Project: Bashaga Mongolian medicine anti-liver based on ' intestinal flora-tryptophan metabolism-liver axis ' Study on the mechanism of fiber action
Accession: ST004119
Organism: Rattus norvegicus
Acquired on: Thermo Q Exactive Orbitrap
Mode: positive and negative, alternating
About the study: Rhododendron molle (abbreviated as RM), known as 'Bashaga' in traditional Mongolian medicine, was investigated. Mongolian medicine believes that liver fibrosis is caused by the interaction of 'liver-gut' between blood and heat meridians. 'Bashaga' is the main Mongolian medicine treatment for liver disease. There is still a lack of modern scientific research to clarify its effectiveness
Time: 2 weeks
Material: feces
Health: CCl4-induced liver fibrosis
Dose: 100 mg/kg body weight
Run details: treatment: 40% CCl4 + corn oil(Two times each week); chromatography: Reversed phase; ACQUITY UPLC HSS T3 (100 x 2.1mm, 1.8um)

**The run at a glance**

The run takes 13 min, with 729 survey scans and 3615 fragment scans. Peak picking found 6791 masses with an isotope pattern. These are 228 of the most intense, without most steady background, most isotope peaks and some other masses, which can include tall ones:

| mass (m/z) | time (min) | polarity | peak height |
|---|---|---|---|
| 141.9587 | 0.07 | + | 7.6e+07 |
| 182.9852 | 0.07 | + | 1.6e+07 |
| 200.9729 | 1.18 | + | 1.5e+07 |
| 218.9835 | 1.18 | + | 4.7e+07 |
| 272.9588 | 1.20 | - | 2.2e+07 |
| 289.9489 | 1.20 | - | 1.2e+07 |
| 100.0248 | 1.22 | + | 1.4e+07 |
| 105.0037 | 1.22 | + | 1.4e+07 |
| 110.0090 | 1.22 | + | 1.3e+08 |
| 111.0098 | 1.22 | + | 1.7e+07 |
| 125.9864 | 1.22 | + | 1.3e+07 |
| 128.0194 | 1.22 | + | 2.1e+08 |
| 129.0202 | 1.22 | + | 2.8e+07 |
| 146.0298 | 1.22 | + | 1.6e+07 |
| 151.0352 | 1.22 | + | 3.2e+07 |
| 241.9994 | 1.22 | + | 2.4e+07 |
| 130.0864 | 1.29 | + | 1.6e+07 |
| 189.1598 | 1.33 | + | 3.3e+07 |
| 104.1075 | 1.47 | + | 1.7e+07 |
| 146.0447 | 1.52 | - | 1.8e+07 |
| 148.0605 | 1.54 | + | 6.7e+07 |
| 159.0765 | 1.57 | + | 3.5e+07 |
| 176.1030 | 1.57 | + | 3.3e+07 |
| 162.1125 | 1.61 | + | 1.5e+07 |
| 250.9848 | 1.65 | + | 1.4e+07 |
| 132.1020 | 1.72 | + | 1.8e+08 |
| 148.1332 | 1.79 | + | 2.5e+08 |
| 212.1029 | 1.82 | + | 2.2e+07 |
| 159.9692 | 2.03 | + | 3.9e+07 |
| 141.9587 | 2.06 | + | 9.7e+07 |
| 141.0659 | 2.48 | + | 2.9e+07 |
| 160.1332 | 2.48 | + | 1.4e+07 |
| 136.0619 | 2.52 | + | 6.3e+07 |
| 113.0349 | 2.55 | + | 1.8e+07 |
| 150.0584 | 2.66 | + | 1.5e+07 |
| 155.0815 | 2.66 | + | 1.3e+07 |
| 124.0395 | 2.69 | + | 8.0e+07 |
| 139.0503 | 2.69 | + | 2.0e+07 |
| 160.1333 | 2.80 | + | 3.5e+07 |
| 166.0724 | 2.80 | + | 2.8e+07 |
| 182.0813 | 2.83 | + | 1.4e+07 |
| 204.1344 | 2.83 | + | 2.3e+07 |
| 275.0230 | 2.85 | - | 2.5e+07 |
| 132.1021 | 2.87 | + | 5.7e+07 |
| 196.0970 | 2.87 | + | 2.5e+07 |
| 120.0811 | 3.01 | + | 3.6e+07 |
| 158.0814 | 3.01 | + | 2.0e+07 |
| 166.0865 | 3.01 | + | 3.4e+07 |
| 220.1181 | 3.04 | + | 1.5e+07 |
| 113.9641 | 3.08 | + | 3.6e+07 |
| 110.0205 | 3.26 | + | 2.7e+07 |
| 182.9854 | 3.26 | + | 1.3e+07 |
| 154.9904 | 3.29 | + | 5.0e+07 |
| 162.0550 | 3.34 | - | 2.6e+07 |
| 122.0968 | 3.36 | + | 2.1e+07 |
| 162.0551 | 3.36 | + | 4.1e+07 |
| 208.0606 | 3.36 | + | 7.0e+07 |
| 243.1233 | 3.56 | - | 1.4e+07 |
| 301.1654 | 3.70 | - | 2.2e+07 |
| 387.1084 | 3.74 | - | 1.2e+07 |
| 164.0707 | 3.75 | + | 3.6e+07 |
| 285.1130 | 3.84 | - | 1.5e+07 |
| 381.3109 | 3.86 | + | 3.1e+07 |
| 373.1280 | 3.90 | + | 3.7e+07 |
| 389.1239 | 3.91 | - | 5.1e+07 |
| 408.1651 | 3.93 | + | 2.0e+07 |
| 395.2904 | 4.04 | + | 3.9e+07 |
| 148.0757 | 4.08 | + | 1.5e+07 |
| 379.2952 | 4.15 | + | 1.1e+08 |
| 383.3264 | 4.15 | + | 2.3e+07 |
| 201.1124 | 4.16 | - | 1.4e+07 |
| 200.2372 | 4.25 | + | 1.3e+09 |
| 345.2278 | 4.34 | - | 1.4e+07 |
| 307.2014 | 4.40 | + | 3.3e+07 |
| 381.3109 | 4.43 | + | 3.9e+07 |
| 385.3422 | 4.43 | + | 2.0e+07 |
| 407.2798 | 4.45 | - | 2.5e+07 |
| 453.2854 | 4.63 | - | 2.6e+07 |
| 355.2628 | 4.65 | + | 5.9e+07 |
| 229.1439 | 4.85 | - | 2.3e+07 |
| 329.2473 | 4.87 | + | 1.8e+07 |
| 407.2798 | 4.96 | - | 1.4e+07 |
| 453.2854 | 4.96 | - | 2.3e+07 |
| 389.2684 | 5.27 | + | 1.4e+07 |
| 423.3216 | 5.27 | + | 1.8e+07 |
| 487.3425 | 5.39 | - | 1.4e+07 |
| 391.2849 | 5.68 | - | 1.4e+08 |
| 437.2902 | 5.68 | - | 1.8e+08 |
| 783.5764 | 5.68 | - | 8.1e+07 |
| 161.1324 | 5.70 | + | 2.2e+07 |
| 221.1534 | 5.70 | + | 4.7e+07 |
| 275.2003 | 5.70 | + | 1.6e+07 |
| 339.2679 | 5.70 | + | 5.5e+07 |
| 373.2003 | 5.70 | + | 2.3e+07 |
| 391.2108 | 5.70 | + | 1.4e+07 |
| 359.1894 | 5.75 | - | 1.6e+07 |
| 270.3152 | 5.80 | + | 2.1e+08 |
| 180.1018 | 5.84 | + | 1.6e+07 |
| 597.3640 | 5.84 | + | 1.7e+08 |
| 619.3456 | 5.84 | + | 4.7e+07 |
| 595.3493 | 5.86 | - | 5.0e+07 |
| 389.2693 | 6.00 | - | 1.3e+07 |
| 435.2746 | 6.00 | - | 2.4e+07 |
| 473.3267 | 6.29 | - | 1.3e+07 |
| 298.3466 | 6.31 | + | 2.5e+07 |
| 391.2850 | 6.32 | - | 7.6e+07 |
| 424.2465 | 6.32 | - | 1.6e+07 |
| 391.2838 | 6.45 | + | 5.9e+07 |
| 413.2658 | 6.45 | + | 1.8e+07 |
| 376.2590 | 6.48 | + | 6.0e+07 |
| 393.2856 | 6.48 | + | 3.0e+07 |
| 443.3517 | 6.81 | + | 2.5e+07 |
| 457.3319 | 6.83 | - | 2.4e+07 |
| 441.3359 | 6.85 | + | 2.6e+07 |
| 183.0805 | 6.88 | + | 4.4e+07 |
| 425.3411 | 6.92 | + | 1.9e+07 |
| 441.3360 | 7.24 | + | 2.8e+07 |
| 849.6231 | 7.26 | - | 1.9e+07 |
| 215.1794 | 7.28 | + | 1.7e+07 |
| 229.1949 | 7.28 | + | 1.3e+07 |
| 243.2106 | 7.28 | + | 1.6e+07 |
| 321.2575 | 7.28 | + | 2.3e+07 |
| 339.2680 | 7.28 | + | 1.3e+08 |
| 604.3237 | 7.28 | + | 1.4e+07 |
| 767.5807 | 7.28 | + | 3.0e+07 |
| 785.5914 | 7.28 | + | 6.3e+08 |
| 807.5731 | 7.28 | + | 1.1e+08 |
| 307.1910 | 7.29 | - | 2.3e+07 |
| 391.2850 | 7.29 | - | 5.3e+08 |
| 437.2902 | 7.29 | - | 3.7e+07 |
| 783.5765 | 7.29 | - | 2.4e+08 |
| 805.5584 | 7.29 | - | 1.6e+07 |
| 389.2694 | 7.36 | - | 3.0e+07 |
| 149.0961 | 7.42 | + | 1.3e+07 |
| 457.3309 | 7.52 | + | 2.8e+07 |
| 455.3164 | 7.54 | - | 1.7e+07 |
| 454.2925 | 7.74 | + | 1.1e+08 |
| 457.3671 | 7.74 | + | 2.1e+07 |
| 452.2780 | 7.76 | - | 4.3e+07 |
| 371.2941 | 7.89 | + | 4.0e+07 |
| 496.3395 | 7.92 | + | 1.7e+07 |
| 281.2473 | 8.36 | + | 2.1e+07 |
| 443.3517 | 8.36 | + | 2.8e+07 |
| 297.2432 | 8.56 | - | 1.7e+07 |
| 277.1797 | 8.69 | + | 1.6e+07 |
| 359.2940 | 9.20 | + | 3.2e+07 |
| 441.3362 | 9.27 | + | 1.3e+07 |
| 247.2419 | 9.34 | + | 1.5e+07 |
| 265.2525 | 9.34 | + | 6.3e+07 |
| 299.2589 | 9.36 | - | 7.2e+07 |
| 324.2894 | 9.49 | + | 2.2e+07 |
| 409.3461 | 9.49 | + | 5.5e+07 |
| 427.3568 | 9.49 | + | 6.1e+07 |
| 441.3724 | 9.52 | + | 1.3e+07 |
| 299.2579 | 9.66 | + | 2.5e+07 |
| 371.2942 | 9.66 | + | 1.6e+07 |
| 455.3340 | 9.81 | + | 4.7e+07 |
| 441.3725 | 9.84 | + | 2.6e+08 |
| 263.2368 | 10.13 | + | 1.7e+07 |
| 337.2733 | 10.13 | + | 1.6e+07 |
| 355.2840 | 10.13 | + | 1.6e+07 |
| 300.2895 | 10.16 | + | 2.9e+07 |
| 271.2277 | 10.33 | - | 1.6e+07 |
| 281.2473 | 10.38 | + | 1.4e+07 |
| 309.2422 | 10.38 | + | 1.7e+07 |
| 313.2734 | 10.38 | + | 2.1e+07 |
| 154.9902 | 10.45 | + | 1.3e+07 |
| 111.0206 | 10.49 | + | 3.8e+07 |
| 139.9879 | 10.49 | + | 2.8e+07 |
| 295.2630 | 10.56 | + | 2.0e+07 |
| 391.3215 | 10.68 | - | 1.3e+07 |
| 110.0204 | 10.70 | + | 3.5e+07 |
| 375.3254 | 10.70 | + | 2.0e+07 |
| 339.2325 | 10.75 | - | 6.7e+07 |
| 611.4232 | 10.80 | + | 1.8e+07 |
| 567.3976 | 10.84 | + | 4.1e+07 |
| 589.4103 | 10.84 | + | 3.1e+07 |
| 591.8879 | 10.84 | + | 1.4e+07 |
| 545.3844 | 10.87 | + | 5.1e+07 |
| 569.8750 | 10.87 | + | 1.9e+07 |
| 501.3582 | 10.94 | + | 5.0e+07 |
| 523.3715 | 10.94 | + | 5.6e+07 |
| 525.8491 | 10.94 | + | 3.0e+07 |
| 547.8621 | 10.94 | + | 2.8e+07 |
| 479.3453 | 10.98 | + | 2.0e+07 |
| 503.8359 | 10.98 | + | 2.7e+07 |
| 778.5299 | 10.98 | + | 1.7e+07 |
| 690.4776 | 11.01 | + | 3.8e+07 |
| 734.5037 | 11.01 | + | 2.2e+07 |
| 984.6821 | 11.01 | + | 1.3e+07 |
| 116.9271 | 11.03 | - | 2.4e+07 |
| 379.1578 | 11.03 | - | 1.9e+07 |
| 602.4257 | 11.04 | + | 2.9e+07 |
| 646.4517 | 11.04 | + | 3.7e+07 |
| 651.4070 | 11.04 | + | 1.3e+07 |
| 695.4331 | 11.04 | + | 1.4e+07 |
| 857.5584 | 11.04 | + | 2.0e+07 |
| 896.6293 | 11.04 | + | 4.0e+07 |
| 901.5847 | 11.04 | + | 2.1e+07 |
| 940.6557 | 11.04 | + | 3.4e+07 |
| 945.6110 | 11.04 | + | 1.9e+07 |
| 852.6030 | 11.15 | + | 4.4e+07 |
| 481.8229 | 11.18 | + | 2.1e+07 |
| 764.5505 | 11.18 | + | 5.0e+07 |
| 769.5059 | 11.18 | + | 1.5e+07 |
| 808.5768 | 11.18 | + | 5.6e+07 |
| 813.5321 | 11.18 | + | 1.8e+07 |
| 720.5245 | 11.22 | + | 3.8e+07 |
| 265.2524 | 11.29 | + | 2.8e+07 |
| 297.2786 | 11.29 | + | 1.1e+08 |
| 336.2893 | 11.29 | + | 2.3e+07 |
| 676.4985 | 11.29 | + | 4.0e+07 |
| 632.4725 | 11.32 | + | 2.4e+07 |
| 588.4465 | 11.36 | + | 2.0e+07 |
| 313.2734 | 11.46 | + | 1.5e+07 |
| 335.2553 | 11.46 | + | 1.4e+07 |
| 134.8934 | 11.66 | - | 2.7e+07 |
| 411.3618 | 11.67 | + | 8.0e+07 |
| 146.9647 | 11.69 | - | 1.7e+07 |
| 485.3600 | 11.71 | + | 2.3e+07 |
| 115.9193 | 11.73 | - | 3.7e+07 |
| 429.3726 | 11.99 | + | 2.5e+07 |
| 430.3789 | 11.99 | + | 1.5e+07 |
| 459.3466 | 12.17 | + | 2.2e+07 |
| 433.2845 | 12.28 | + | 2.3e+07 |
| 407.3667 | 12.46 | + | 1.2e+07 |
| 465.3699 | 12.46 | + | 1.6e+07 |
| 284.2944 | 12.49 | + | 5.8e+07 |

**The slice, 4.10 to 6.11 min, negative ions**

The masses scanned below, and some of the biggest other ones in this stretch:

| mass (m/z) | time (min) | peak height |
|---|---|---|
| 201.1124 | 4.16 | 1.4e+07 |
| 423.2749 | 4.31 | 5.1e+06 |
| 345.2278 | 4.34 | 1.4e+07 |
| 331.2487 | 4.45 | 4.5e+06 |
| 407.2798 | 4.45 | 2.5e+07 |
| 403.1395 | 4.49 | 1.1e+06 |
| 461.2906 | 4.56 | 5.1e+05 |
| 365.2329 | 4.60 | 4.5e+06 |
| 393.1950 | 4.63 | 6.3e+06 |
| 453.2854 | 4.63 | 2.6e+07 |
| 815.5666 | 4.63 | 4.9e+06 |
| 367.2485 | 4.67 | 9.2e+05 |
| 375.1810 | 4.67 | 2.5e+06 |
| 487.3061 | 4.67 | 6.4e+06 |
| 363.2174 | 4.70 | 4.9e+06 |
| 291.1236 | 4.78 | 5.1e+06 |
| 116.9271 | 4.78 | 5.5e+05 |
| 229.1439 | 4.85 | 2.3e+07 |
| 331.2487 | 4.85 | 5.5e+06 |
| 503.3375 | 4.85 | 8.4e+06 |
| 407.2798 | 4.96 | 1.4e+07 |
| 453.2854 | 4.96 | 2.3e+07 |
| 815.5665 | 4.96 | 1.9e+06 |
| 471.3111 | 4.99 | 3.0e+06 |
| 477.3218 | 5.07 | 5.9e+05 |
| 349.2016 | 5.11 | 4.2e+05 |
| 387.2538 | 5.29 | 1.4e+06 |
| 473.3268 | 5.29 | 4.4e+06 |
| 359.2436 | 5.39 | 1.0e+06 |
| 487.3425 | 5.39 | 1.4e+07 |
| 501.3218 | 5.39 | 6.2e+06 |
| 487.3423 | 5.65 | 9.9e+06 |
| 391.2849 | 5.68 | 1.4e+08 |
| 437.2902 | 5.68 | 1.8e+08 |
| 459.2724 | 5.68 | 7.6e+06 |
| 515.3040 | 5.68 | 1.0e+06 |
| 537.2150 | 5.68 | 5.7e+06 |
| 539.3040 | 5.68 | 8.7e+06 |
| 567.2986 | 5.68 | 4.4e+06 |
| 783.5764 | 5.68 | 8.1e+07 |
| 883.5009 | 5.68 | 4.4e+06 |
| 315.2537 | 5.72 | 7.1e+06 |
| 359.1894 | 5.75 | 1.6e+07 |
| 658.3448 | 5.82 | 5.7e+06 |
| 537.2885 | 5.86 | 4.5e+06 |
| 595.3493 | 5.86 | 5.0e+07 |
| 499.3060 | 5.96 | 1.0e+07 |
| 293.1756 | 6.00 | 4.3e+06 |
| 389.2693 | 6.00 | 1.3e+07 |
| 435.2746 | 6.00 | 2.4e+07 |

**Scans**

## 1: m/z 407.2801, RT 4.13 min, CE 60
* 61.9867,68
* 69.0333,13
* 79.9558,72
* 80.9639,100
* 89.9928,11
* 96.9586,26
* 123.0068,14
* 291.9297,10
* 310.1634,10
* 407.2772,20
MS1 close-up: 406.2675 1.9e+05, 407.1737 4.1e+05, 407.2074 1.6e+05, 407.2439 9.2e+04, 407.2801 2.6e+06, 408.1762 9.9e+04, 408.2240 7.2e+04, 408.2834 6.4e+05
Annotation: Tentative composition C24H39O5-. A better scan would help confirm this. Much of the strong signal is not assigned to this ion.

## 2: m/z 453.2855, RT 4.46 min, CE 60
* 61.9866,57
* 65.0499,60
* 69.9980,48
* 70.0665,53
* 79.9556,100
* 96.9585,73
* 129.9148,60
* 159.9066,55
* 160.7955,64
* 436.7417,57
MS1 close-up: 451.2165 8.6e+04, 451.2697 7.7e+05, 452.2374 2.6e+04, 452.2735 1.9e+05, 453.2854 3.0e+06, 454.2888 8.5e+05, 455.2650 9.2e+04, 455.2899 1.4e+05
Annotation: Composition C25H41O7-; not identified further. A better scan would help confirm this. Much of the strong signal is not assigned to this ion.

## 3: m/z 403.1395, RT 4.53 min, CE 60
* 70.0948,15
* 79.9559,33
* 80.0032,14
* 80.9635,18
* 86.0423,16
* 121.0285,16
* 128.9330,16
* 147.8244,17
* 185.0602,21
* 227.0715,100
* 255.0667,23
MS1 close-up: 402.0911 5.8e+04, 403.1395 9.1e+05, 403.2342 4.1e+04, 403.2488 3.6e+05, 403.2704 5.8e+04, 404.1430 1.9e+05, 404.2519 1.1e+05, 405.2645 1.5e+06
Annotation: Tentative composition C21H23O8-.

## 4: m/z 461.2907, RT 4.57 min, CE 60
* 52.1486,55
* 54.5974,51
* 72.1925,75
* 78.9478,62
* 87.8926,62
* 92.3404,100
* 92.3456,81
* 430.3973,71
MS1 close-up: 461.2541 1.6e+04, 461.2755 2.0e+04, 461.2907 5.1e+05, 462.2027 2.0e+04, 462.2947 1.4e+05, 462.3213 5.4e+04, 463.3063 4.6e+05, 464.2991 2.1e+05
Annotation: Tentative composition C27H41O6-. Much of the strong signal is not assigned to this ion.

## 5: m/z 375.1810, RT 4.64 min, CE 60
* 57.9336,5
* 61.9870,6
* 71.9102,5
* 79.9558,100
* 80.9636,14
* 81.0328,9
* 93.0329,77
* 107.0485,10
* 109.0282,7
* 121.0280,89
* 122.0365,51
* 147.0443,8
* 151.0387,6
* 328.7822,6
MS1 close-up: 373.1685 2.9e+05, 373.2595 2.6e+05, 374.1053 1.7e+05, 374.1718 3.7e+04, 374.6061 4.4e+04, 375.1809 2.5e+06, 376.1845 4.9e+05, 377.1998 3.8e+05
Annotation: Tentative composition C21H27O6-. Much of the strong signal is not assigned to this ion.

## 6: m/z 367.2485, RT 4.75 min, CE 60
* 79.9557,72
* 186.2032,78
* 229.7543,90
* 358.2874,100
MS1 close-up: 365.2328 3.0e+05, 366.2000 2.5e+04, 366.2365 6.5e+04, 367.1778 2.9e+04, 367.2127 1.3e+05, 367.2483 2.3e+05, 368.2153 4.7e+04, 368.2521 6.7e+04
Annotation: Tentative composition C21H35O5-. Much of the strong signal is not assigned to this ion.

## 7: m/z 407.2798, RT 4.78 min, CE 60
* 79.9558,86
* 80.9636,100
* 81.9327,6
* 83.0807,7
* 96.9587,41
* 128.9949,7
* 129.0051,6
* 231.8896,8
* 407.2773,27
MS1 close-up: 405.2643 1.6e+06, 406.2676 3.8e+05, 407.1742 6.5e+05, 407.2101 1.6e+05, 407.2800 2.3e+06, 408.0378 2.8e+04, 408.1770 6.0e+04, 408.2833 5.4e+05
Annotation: Tentative composition C24H39O5-. Another ion of the same compound would help confirm this. Much of the strong signal is not assigned to this ion.

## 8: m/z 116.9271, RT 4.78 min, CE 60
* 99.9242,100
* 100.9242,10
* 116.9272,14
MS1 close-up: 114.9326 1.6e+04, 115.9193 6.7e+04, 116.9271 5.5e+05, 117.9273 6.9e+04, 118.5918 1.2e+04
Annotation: Reads as inorganic or metal-containing ion. A better scan would help confirm this.

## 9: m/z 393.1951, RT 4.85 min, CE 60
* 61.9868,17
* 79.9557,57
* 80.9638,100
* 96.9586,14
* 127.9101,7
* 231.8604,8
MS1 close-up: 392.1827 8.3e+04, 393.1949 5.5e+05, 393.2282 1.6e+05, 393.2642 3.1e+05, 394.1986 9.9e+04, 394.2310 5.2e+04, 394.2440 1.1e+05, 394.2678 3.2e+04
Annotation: Tentative composition C18H33O7S-. Another ion of the same compound would help confirm this.

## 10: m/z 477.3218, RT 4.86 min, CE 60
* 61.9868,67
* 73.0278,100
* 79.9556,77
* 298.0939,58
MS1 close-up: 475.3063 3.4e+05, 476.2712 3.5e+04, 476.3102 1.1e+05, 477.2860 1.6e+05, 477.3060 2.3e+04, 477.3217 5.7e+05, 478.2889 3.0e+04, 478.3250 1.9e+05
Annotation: Tentative composition C28H45O6-. A better scan would help confirm this. Much of the strong signal is not assigned to this ion.

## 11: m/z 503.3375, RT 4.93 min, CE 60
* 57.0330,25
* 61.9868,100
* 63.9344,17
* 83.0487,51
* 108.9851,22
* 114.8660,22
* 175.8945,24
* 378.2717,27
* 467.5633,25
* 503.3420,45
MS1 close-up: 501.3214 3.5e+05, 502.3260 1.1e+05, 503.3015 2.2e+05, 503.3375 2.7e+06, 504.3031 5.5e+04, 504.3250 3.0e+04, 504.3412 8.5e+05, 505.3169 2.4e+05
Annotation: Tentative composition C30H47O6-. A better scan would help confirm this. Much of the strong signal is not assigned to this ion.

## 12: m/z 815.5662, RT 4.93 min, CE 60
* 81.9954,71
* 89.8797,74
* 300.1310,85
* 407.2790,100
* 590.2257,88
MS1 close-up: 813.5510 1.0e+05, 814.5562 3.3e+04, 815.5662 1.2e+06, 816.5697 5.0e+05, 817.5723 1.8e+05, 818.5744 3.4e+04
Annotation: Composition C48H79O10-; not identified further. Another ion of the same compound would help confirm this. Much of the strong signal is not assigned to this ion.

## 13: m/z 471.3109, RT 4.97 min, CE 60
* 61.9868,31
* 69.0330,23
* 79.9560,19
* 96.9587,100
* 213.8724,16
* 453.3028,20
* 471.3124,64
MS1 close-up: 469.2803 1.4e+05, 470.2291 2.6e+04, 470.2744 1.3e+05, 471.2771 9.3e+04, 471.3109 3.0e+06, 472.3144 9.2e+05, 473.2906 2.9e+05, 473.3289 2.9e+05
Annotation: Tentative composition C29H43O5-. Another ion of the same compound would help confirm this. Much of the strong signal is not assigned to this ion.

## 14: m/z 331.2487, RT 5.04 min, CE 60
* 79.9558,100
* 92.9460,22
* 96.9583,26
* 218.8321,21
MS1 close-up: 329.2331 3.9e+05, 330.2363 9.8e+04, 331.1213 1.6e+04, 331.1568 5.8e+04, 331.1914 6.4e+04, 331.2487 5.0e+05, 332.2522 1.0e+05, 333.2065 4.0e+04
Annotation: Tentative composition C18H35O5-. Much of the strong signal is not assigned to this ion.

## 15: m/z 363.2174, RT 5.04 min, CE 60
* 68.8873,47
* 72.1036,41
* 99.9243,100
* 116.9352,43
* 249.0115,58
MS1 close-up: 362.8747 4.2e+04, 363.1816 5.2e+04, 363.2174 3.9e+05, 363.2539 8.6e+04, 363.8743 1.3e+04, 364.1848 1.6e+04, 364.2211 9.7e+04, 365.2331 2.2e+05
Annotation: Tentative composition C21H31O5-. Much of the strong signal is not assigned to this ion.

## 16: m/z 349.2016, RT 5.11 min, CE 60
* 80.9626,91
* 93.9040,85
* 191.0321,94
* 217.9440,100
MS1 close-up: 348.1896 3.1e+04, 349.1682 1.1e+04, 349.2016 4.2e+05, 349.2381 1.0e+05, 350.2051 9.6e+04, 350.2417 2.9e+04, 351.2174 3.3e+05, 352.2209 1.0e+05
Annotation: Tentative composition C20H29O5-. Much of the strong signal is not assigned to this ion.

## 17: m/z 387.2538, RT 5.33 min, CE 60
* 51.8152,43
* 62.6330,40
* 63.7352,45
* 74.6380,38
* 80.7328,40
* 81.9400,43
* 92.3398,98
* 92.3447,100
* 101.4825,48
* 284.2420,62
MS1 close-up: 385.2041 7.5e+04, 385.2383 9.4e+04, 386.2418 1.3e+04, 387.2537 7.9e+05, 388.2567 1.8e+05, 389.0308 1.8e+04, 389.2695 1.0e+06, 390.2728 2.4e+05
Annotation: Tentative composition C24H35O4-. A better scan would help confirm this. Much of the strong signal is not assigned to this ion.

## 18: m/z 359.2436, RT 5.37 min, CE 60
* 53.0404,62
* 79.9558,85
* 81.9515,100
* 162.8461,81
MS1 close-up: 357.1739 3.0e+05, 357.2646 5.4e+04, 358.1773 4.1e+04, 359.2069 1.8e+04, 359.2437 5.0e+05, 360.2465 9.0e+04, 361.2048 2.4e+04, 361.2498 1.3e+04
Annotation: Tentative composition C19H35O6-. Much of the strong signal is not assigned to this ion.

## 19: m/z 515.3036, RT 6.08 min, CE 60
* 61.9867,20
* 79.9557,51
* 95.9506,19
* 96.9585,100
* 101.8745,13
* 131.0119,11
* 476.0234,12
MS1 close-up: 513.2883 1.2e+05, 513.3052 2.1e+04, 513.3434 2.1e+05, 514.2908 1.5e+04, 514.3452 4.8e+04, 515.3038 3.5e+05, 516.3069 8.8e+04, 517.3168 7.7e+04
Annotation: Composition C27H47O7S-; not identified further. Much of the strong signal is not assigned to this ion.

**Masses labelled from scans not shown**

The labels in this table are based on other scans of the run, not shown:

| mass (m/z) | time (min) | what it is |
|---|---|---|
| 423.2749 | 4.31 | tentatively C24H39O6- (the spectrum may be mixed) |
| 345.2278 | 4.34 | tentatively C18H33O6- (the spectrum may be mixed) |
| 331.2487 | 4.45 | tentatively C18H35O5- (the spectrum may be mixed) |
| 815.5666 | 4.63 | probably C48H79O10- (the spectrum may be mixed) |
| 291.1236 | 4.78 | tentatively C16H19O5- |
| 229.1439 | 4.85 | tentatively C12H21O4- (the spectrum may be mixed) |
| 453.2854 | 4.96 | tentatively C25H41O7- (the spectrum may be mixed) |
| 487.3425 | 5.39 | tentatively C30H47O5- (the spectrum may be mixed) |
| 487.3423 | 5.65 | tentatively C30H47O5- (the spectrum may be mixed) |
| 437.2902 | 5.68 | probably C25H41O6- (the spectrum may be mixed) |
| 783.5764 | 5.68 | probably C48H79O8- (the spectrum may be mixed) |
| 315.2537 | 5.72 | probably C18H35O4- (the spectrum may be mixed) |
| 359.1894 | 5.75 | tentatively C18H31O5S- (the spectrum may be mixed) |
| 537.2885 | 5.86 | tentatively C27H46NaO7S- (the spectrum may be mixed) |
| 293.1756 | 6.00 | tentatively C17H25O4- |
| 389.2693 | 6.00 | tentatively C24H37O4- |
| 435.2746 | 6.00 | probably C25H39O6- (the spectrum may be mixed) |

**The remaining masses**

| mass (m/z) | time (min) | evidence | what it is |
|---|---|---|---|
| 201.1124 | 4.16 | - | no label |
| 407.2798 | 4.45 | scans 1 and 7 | tentatively C24H39O5- (the spectrum may be mixed) |
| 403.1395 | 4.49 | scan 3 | tentatively C21H23O8- |
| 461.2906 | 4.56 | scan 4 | tentatively C27H41O6- (the spectrum may be mixed) |
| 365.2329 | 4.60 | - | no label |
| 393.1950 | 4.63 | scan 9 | tentatively C18H33O7S- |
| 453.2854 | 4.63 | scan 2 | probably C25H41O7- (the spectrum may be mixed) |
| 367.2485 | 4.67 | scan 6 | tentatively C21H35O5- (the spectrum may be mixed) |
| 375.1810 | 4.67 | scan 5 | tentatively C21H27O6- (the spectrum may be mixed) |
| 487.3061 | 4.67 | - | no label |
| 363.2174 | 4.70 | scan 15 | tentatively C21H31O5- (the spectrum may be mixed) |
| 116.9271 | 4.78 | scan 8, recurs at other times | probably an inorganic or metal-containing ion (perhaps background, or a peak's tail) |
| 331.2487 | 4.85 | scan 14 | tentatively C18H35O5- (the spectrum may be mixed) |
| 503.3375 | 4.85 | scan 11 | tentatively C30H47O6- (the spectrum may be mixed) |
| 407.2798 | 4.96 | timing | probably [M-H]- of the molecule that gives 453.2854 (tentatively C24H40O5) |
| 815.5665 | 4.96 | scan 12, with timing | probably [2M-H]- of the molecule that gives 453.2854 (tentatively C24H40O5) |
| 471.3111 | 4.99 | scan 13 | tentatively C29H43O5- (the spectrum may be mixed) |
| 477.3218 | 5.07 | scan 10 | tentatively C28H45O6- (the spectrum may be mixed) |
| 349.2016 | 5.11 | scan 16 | tentatively C20H29O5- (the spectrum may be mixed) |
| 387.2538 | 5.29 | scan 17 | tentatively C24H35O4- (the spectrum may be mixed) |
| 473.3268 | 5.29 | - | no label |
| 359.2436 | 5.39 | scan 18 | tentatively C19H35O6- (the spectrum may be mixed) |
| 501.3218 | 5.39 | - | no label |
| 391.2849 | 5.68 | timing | probably [M-H]- of the molecule that gives 437.2902 (C24H40O4) |
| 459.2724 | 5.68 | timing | probably [M-H+HCOONa]- of the molecule that gives 437.2902 (C24H40O4) |
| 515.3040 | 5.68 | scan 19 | probably C27H47O7S- (the spectrum may be mixed) |
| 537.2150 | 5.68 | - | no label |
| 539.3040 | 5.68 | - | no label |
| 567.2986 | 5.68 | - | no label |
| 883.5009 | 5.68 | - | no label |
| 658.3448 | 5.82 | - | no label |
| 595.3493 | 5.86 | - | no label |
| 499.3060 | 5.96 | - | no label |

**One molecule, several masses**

- At 4.96 min, 3 masses probably come from one molecule, C24H40O5: 453.2854 [M+HCOO]-, 407.2798 [M-H]- and 815.5665 [2M-H]-.
- At 5.68 min, 3 masses probably come from one molecule, C24H40O4: 437.2902 [M+HCOO]-, 391.2849 [M-H]- and 459.2724 [M-H+HCOONa]-.